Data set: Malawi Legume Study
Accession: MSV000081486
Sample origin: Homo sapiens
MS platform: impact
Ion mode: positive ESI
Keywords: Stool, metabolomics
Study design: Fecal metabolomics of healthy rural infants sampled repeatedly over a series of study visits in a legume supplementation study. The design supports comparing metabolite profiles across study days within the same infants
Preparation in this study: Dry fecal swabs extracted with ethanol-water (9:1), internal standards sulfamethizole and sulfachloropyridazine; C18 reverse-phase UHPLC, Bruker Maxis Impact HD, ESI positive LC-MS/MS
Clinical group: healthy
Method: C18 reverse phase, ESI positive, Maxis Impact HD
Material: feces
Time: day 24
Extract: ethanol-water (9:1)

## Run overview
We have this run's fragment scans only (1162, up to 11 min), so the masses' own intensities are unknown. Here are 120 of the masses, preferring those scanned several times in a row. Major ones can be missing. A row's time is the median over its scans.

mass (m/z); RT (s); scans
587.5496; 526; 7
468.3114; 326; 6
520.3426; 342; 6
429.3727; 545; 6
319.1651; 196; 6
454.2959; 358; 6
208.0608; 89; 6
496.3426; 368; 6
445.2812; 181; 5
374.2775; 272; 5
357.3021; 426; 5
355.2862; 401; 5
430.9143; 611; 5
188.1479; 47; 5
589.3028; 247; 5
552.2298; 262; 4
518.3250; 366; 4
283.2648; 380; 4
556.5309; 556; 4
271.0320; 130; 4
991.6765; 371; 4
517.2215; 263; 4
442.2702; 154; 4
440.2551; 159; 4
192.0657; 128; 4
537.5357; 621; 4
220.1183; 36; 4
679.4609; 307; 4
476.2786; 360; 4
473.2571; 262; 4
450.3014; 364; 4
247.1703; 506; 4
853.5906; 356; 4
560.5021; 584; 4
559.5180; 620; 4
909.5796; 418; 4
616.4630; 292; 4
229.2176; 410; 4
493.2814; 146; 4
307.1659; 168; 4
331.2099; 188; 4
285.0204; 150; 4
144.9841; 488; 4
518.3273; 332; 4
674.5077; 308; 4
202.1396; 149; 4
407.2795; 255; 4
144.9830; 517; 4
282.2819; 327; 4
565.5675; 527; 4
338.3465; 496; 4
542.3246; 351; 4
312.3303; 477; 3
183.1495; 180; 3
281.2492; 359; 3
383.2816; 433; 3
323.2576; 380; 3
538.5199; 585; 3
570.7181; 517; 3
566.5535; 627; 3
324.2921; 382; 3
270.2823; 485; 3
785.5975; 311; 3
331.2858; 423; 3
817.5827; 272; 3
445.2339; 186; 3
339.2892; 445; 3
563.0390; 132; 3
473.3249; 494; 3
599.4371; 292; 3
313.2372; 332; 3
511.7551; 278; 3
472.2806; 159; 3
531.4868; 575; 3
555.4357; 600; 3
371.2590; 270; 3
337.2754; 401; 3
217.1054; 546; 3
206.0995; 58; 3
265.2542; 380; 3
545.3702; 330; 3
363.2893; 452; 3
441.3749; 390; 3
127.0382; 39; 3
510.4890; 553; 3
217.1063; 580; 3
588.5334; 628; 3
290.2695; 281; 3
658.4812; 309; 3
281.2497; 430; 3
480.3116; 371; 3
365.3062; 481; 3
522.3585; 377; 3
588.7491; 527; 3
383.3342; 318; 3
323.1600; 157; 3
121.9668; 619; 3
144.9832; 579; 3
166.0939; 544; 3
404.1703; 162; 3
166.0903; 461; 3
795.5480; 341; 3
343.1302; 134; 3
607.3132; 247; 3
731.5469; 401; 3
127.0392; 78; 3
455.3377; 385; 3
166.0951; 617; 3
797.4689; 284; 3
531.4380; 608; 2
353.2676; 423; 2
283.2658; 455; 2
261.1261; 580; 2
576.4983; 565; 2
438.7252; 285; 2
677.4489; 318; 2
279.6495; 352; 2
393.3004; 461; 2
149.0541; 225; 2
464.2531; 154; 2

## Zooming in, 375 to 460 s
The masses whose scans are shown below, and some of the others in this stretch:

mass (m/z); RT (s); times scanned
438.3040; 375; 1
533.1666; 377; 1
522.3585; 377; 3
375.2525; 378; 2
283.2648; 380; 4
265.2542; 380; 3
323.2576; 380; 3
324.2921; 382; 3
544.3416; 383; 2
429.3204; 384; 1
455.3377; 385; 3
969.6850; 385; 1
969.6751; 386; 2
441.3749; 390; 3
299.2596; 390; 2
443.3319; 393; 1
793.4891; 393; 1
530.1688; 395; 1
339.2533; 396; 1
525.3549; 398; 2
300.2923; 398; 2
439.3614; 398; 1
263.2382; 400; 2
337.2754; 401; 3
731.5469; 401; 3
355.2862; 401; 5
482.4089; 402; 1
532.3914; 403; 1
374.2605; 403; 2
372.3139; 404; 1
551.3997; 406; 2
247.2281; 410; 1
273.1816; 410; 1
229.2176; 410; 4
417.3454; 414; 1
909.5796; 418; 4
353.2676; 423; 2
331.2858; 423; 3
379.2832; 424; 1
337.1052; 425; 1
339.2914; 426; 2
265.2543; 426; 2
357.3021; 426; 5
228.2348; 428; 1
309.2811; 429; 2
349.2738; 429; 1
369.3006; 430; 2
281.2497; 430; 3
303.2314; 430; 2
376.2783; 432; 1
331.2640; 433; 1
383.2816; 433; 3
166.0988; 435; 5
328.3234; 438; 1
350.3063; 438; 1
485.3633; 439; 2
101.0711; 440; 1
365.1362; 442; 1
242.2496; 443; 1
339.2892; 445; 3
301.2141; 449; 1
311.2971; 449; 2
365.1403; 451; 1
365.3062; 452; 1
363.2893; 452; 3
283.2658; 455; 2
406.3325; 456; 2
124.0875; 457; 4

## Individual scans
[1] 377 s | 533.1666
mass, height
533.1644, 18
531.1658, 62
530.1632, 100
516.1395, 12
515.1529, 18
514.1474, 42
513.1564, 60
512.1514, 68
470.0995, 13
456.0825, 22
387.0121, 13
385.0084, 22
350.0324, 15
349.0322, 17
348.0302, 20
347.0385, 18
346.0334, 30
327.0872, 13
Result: Losses from the precursor: NH3 to 516.1395, HF to 513.1564.

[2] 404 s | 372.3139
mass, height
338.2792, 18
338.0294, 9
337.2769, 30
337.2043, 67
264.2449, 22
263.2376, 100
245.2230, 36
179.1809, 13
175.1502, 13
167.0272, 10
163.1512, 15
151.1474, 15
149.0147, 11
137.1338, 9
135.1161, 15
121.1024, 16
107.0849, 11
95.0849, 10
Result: Likely formula C21H38O4 ([M+NH4]+, ion C21H42NO4+).
Peak assignments:
- 95.0849 C7H11+
- 107.0849 C8H11+
- 121.1024 C9H13+
- 135.1161 C10H15+
- 137.1338 C10H17+
- 151.1474 C11H19+
- 175.1502 C13H19+
- 179.1809 C13H23+ loss of C8H19NO4
- 263.2376 C18H31O+
- 337.2769 C21H37O3+ loss of H2O + NH3

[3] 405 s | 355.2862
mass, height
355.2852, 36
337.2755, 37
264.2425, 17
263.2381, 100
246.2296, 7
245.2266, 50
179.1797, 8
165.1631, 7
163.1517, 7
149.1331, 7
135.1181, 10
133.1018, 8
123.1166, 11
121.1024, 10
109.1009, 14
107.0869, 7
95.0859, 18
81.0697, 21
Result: Elutes with scan 2, and together they fit one molecule, C21H38O4, as [M+NH4]+ there and [M+H]+ here. [M+H]+ of MG 18:2, C21H38O4; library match, given at the level the spectrum supports. The chain is known only by its carbons and double bonds.
Peak assignments:
- 81.0697 C6H9+
- 95.0859 C7H11+
- 107.0869 C8H11+
- 109.1009 C8H13+
- 121.1024 C9H13+
- 123.1166 C9H15+
- 133.1018 C10H13+
- 135.1181 C10H15+
- 149.1331 C11H17+
- 165.1631 C12H21+ loss of C9H18O4
- 179.1797 C13H23+ loss of C8H16O4
- 245.2266 C18H29+
- 263.2381 C18H31O+ loss of C3H8O3
- 337.2755 C21H37O3+ loss of H2O
- 355.2852 C21H39O4+ precursor

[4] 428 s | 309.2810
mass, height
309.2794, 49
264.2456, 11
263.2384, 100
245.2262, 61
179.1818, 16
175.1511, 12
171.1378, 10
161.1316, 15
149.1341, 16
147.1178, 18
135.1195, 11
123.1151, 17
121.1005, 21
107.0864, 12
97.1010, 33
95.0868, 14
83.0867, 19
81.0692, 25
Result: [M+H]+ of C20H36O2. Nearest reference: FA 18:2 ethyl ester; the fit is partial. Double-bond position and branching are not determined.
Peak assignments:
- 81.0692 C6H9+
- 83.0867 C6H11+
- 95.0868 C7H11+
- 97.1010 C7H13+
- 107.0864 C8H11+
- 121.1005 C9H13+ loss of C11H24O2
- 147.1178 C11H15+
- 149.1341 C11H17+ loss of C9H20O2
- 161.1316 C12H17+
- 179.1818 C13H23+ loss of C7H14O2
- 245.2262 C18H29+
- 263.2384 C18H31O+ loss of C2H6O
- 309.2794 C20H37O2+ precursor

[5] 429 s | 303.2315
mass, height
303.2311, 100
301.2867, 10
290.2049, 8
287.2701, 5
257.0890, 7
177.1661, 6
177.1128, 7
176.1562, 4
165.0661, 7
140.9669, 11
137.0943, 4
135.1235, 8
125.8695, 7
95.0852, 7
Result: Tentative composition C20H31O2+. A better scan would help confirm this.

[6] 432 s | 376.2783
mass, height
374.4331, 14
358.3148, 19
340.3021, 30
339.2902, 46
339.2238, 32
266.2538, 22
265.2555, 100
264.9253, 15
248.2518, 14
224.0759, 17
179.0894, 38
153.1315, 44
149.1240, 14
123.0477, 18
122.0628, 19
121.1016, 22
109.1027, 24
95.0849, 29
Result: Losses from the precursor: HCl to 340.3021. Small ions: 109.1027 C8H13+.

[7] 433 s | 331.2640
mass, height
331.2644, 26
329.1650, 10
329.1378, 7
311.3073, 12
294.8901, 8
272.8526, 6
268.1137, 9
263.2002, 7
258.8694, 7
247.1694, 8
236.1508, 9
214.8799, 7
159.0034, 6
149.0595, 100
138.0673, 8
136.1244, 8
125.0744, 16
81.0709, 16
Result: Comes out with scan 4, and together they fit one molecule, C20H36O2, as [M+H]+ there and [M+Na]+ here. So this ion is probably C20H36NaO2+.

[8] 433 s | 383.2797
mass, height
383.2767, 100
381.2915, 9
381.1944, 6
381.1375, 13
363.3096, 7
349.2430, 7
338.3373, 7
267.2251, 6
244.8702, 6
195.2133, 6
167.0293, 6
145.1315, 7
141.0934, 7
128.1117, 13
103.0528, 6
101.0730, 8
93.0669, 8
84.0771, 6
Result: Tentative composition C22H39O5+. A better scan would help confirm this.

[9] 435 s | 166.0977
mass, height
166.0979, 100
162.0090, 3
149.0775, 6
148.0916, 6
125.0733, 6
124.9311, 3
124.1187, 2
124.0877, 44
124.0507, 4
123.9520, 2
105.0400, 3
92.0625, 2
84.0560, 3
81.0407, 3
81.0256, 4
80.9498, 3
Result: Likely formula C8H11N3O ([M+H]+, ion C8H12N3O+). Class: Organonitrogen compounds. A better scan would help confirm this.
Peak assignments:
- 84.0560 C3H6N3+ loss of C5H6O
- 124.0507 C5H6N3O+ loss of C3H6
- 124.0877 C6H10N3+ loss of C2H2O
- 166.0979 C8H12N3O+ precursor
Possible structures for C8H11N3O [M+H]+ (probability):
- N-(2,5-dimethylpyrimidin-4-yl)acetamide, CC(=O)Nc1nc(C)ncc1C (in silico): 7%
- N-(2,6-dimethylpyrimidin-4-yl)acetamide, CC(=O)Nc1cc(C)nc(C)n1 (in silico): 6%
- N-(4,6-dimethylpyrimidin-2-yl)acetamide, CC(=O)Nc1nc(C)cc(C)n1: 5%
- something else: 82%

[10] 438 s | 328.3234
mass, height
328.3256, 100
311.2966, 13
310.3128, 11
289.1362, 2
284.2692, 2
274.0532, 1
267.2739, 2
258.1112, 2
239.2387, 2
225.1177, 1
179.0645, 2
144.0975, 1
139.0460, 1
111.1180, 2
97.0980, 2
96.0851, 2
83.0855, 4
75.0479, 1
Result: [M+H]+ of C20H41NO2; a weak lead is NAE 18:0, CCCCCCCCCCCCCCCCCC(=O)NCCO or something close to it.
Peak assignments:
- 83.0855 C6H11+
- 111.1180 C8H15+
- 239.2387 C16H31O+ loss of C4H11NO
- 310.3128 C20H40NO+ loss of H2O
- 311.2966 C20H39O2+ loss of NH3
- 328.3256 C20H42NO2+ precursor
Possible structures for C20H41NO2 [M+H]+ (probability):
- NAE 18:0, CCCCCCCCCCCCCCCCCC(=O)NCCO: 38%
- something else: 62%

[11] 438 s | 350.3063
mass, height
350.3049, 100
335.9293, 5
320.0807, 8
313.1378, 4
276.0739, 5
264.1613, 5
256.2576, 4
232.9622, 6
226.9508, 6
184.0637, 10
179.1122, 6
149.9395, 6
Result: Appears at about the same time as scan 10, and the two masses fit one molecule, C20H41NO2, as [M+H]+ there and [M+Na]+ here. From this scan alone: Tentative composition C22H40NO2+. A better scan would help confirm this.

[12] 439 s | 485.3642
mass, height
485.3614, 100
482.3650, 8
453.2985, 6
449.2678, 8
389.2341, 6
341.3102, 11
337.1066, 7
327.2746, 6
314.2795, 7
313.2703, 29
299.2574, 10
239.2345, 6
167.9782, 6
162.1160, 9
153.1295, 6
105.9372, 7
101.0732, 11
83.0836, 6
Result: Tentative composition C31H49O4+. A better scan would help confirm this.

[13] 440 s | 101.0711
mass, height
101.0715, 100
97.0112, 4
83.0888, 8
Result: Tentative composition C4H9N2O+. A better scan would help confirm this.

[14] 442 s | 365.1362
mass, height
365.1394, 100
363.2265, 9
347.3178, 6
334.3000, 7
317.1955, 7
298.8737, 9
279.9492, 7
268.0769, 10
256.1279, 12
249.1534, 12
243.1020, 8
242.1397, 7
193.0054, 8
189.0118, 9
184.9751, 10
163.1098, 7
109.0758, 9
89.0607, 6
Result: The ion is C20H22NaO5+. Another ion of the same compound would help confirm this.

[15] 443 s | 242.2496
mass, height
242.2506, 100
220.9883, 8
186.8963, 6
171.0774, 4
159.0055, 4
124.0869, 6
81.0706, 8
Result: Tentative composition C15H32NO+. A better scan would help confirm this.

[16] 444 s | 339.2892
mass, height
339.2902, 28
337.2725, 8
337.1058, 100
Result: Tentative composition C21H39O3+. A better scan would help confirm this. Some main peaks are unassigned, so the spectrum may be mixed.

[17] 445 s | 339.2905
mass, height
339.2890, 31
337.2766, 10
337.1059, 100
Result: Tentative composition C21H39O3+. A better scan would help confirm this. Some main peaks are unassigned, so the spectrum may be mixed.

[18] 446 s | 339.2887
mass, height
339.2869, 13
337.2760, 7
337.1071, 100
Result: Tentative composition C21H39O3+. A better scan would help confirm this. Some main peaks are unassigned, so the spectrum may be mixed.

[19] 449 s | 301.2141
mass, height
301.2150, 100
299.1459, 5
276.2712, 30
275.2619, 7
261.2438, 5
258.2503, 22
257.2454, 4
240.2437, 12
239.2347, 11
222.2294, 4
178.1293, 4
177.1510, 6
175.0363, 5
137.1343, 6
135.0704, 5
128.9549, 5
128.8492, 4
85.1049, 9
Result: Small ions: 137.1343 C10H17+.

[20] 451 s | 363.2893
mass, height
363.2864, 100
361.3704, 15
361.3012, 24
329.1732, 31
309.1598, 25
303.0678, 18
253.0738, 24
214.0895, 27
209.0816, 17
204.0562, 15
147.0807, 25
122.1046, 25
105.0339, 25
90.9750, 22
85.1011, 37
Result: Tentative composition C21H40NaO3+. Another ion of the same compound would help confirm this. Some main peaks are unassigned, so the spectrum may be mixed.

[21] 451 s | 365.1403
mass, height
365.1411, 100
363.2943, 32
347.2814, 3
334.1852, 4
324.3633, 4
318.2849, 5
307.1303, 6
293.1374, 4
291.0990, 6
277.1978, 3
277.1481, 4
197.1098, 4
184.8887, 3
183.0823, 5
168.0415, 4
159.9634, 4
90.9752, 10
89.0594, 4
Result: Tentative composition C20H22NaO5+. Another ion of the same compound would help confirm this.

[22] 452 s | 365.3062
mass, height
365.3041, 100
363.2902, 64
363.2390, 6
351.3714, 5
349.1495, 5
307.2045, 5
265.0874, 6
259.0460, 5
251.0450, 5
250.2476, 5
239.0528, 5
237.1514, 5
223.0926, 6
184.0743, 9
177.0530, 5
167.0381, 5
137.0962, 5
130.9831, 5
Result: Tentative composition C23H41O3+. A better scan would help confirm this.

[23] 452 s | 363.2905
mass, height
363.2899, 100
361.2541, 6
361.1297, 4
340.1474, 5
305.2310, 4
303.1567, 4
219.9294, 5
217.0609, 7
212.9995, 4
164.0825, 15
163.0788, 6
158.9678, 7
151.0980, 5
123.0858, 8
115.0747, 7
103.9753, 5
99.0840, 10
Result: Tentative composition C21H40NaO3+. Another ion of the same compound would help confirm this.

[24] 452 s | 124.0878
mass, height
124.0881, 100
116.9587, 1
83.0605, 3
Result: The ion is C6H10N3+. A better scan would help confirm this.
Peak assignments:
- 83.0605 C4H7N2+ loss of C2H3N
- 124.0881 C6H10N3+ precursor

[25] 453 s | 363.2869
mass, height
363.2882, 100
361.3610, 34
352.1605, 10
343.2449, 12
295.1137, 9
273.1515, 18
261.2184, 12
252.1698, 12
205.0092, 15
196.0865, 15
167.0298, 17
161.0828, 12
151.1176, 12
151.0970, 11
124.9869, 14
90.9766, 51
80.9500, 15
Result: Tentative composition C21H40NaO3+. Another ion of the same compound would help confirm this.

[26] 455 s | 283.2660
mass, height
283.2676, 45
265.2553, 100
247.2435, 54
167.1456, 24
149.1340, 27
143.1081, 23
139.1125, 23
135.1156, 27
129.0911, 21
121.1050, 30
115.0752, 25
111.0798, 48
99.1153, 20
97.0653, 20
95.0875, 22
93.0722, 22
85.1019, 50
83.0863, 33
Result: Probably FA 18:1, C18H34O2, as [M+H]+.
Peak assignments:
- 83.0863 C6H11+
- 85.1019 C6H13+ loss of C12H22O2
- 95.0875 C7H11+ loss of C11H24O2
- 97.0653 C6H9O+ loss of C12H26O
- 99.1153 C7H15+ loss of C11H20O2
- 111.0798 C7H11O+ loss of C11H24O
- 115.0752 C6H11O2+ loss of C12H24
- 129.0911 C7H13O2+ loss of C11H22
- 135.1156 C10H15+
- 139.1125 C9H15O+ loss of C9H20O
- 143.1081 C8H15O2+ loss of C10H20
- 149.1340 C11H17+
- 247.2435 C18H31+ loss of 2 H2O
- 265.2553 C18H33O+ loss of H2O

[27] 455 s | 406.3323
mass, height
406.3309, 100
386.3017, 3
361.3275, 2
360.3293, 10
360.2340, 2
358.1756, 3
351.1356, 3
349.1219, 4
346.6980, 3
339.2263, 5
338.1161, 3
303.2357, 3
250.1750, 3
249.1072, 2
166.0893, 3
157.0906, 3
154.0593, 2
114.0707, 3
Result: Tentative composition C25H44NO3+.

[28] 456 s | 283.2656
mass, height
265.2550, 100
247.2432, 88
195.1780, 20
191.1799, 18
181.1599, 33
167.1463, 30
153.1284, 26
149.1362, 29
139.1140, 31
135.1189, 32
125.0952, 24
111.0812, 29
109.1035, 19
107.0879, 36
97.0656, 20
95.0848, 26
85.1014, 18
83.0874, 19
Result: Likely formula C18H34O2 ([M+H]+, ion C18H35O2+). Class: Fatty Acyls.
Peak assignments:
- 83.0874 C6H11+
- 85.1014 C6H13+ loss of C12H22O2
- 95.0848 C7H11+ loss of C11H24O2
- 97.0656 C6H9O+ loss of C12H26O
- 111.0812 C7H11O+ loss of C11H24O
- 125.0952 C8H13O+ loss of C10H22O
- 135.1189 C10H15+
- 153.1284 C10H17O+ loss of C8H18O
- 181.1599 C12H21O+ loss of C6H14O
- 247.2432 C18H31+ loss of 2 H2O
- 265.2550 C18H33O+ loss of H2O

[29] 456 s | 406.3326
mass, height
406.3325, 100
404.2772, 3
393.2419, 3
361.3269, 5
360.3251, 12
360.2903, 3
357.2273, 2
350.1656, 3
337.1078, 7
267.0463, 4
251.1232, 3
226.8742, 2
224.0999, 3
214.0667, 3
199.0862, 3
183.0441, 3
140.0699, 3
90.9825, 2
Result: Tentative composition C25H44NO3+.

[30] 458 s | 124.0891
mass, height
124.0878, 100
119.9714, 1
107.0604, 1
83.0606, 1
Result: Tentative composition C6H10N3+. A better scan would help confirm this.
Peak assignments:
- 83.0606 C4H7N2+ loss of C2H3N
- 107.0604 C6H7N2+ loss of NH3
- 124.0878 C6H10N3+ precursor

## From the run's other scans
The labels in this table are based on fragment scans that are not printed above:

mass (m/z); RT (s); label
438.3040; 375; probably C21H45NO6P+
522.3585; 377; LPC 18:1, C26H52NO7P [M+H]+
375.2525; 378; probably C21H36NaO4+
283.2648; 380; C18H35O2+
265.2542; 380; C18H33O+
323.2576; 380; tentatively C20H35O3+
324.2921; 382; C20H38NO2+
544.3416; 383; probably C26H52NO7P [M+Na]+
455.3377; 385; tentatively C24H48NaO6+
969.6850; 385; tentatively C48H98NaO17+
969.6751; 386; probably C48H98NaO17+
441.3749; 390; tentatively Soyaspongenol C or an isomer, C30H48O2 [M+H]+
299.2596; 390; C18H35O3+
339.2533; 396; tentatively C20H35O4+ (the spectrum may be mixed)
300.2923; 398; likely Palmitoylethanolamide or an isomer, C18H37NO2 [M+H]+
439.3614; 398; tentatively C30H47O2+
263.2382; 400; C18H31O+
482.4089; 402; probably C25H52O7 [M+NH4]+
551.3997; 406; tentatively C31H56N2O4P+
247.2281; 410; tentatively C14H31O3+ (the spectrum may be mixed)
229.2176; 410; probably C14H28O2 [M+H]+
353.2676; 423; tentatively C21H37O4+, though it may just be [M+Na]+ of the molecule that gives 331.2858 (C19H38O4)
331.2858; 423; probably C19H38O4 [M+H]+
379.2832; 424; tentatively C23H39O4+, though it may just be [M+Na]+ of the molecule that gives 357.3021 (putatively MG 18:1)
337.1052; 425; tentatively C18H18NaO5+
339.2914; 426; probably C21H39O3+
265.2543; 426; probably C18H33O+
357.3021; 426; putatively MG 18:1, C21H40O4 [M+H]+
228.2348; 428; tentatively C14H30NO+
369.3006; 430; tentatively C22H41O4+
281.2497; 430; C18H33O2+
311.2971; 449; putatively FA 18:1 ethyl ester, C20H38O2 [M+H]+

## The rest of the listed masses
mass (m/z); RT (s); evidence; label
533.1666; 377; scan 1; unlabelled
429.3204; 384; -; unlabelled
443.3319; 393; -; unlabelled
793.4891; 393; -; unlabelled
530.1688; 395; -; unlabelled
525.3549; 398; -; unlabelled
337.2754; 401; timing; probably [M+H-H2O]+ of the molecule that gives 355.2862 (putatively MG 18:2)
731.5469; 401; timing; probably [2M+Na]+ of the molecule that gives 355.2862 (putatively MG 18:2)
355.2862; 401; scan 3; putatively MG 18:2, C21H38O4 [M+H]+
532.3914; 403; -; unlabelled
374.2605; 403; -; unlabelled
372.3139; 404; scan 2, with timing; probably [M+NH4]+ of the molecule that gives 355.2862 (putatively MG 18:2)
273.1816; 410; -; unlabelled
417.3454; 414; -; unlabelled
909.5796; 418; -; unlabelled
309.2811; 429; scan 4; tentatively FA 18:2 ethyl ester or an isomer, C20H36O2 [M+H]+
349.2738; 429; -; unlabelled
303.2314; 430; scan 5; tentatively C20H31O2+
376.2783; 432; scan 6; unlabelled
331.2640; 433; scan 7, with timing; probably [M+Na]+ of the molecule that gives 309.2811 (tentatively FA 18:2 ethyl ester or an isomer)
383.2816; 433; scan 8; tentatively C22H39O5+
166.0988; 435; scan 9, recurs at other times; probably C8H11N3O [M+H]+ (perhaps background, or a peak's tail)
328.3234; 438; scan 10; tentatively NAE 18:0 or an isomer, C20H41NO2 [M+H]+
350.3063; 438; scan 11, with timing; tentatively C22H40NO2+, though it may just be [M+Na]+ of the molecule that gives 328.3234 (tentatively NAE 18:0 or an isomer)
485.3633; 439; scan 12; tentatively C31H49O4+
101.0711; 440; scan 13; tentatively C4H9N2O+
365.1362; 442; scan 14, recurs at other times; probably C20H22NaO5+ (perhaps background, or a peak's tail)
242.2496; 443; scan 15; tentatively C15H32NO+
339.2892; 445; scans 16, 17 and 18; tentatively C21H39O3+ (the spectrum may be mixed)
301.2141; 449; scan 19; unlabelled
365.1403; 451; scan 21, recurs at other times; tentatively C20H22NaO5+ (perhaps background, or a peak's tail)
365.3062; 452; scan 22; tentatively C23H41O3+
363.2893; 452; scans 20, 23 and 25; tentatively C21H40NaO3+ (the spectrum may be mixed)
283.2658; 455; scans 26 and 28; likely FA 18:1, C18H34O2 [M+H]+
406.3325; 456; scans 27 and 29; tentatively C25H44NO3+
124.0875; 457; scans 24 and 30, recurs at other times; probably C6H10N3+ (perhaps background, or a peak's tail)

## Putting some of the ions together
- At 401 s, 4 masses probably come from one molecule, putatively MG 18:2 (C21H38O4): 355.2862 [M+H]+, 372.3139 [M+NH4]+, 337.2754 [M+H-H2O]+ and 731.5469 [2M+Na]+.
- At 429 s, 2 masses probably come from one molecule, tentatively FA 18:2 ethyl ester or an isomer (C20H36O2): 309.2811 [M+H]+ and 331.2640 [M+Na]+.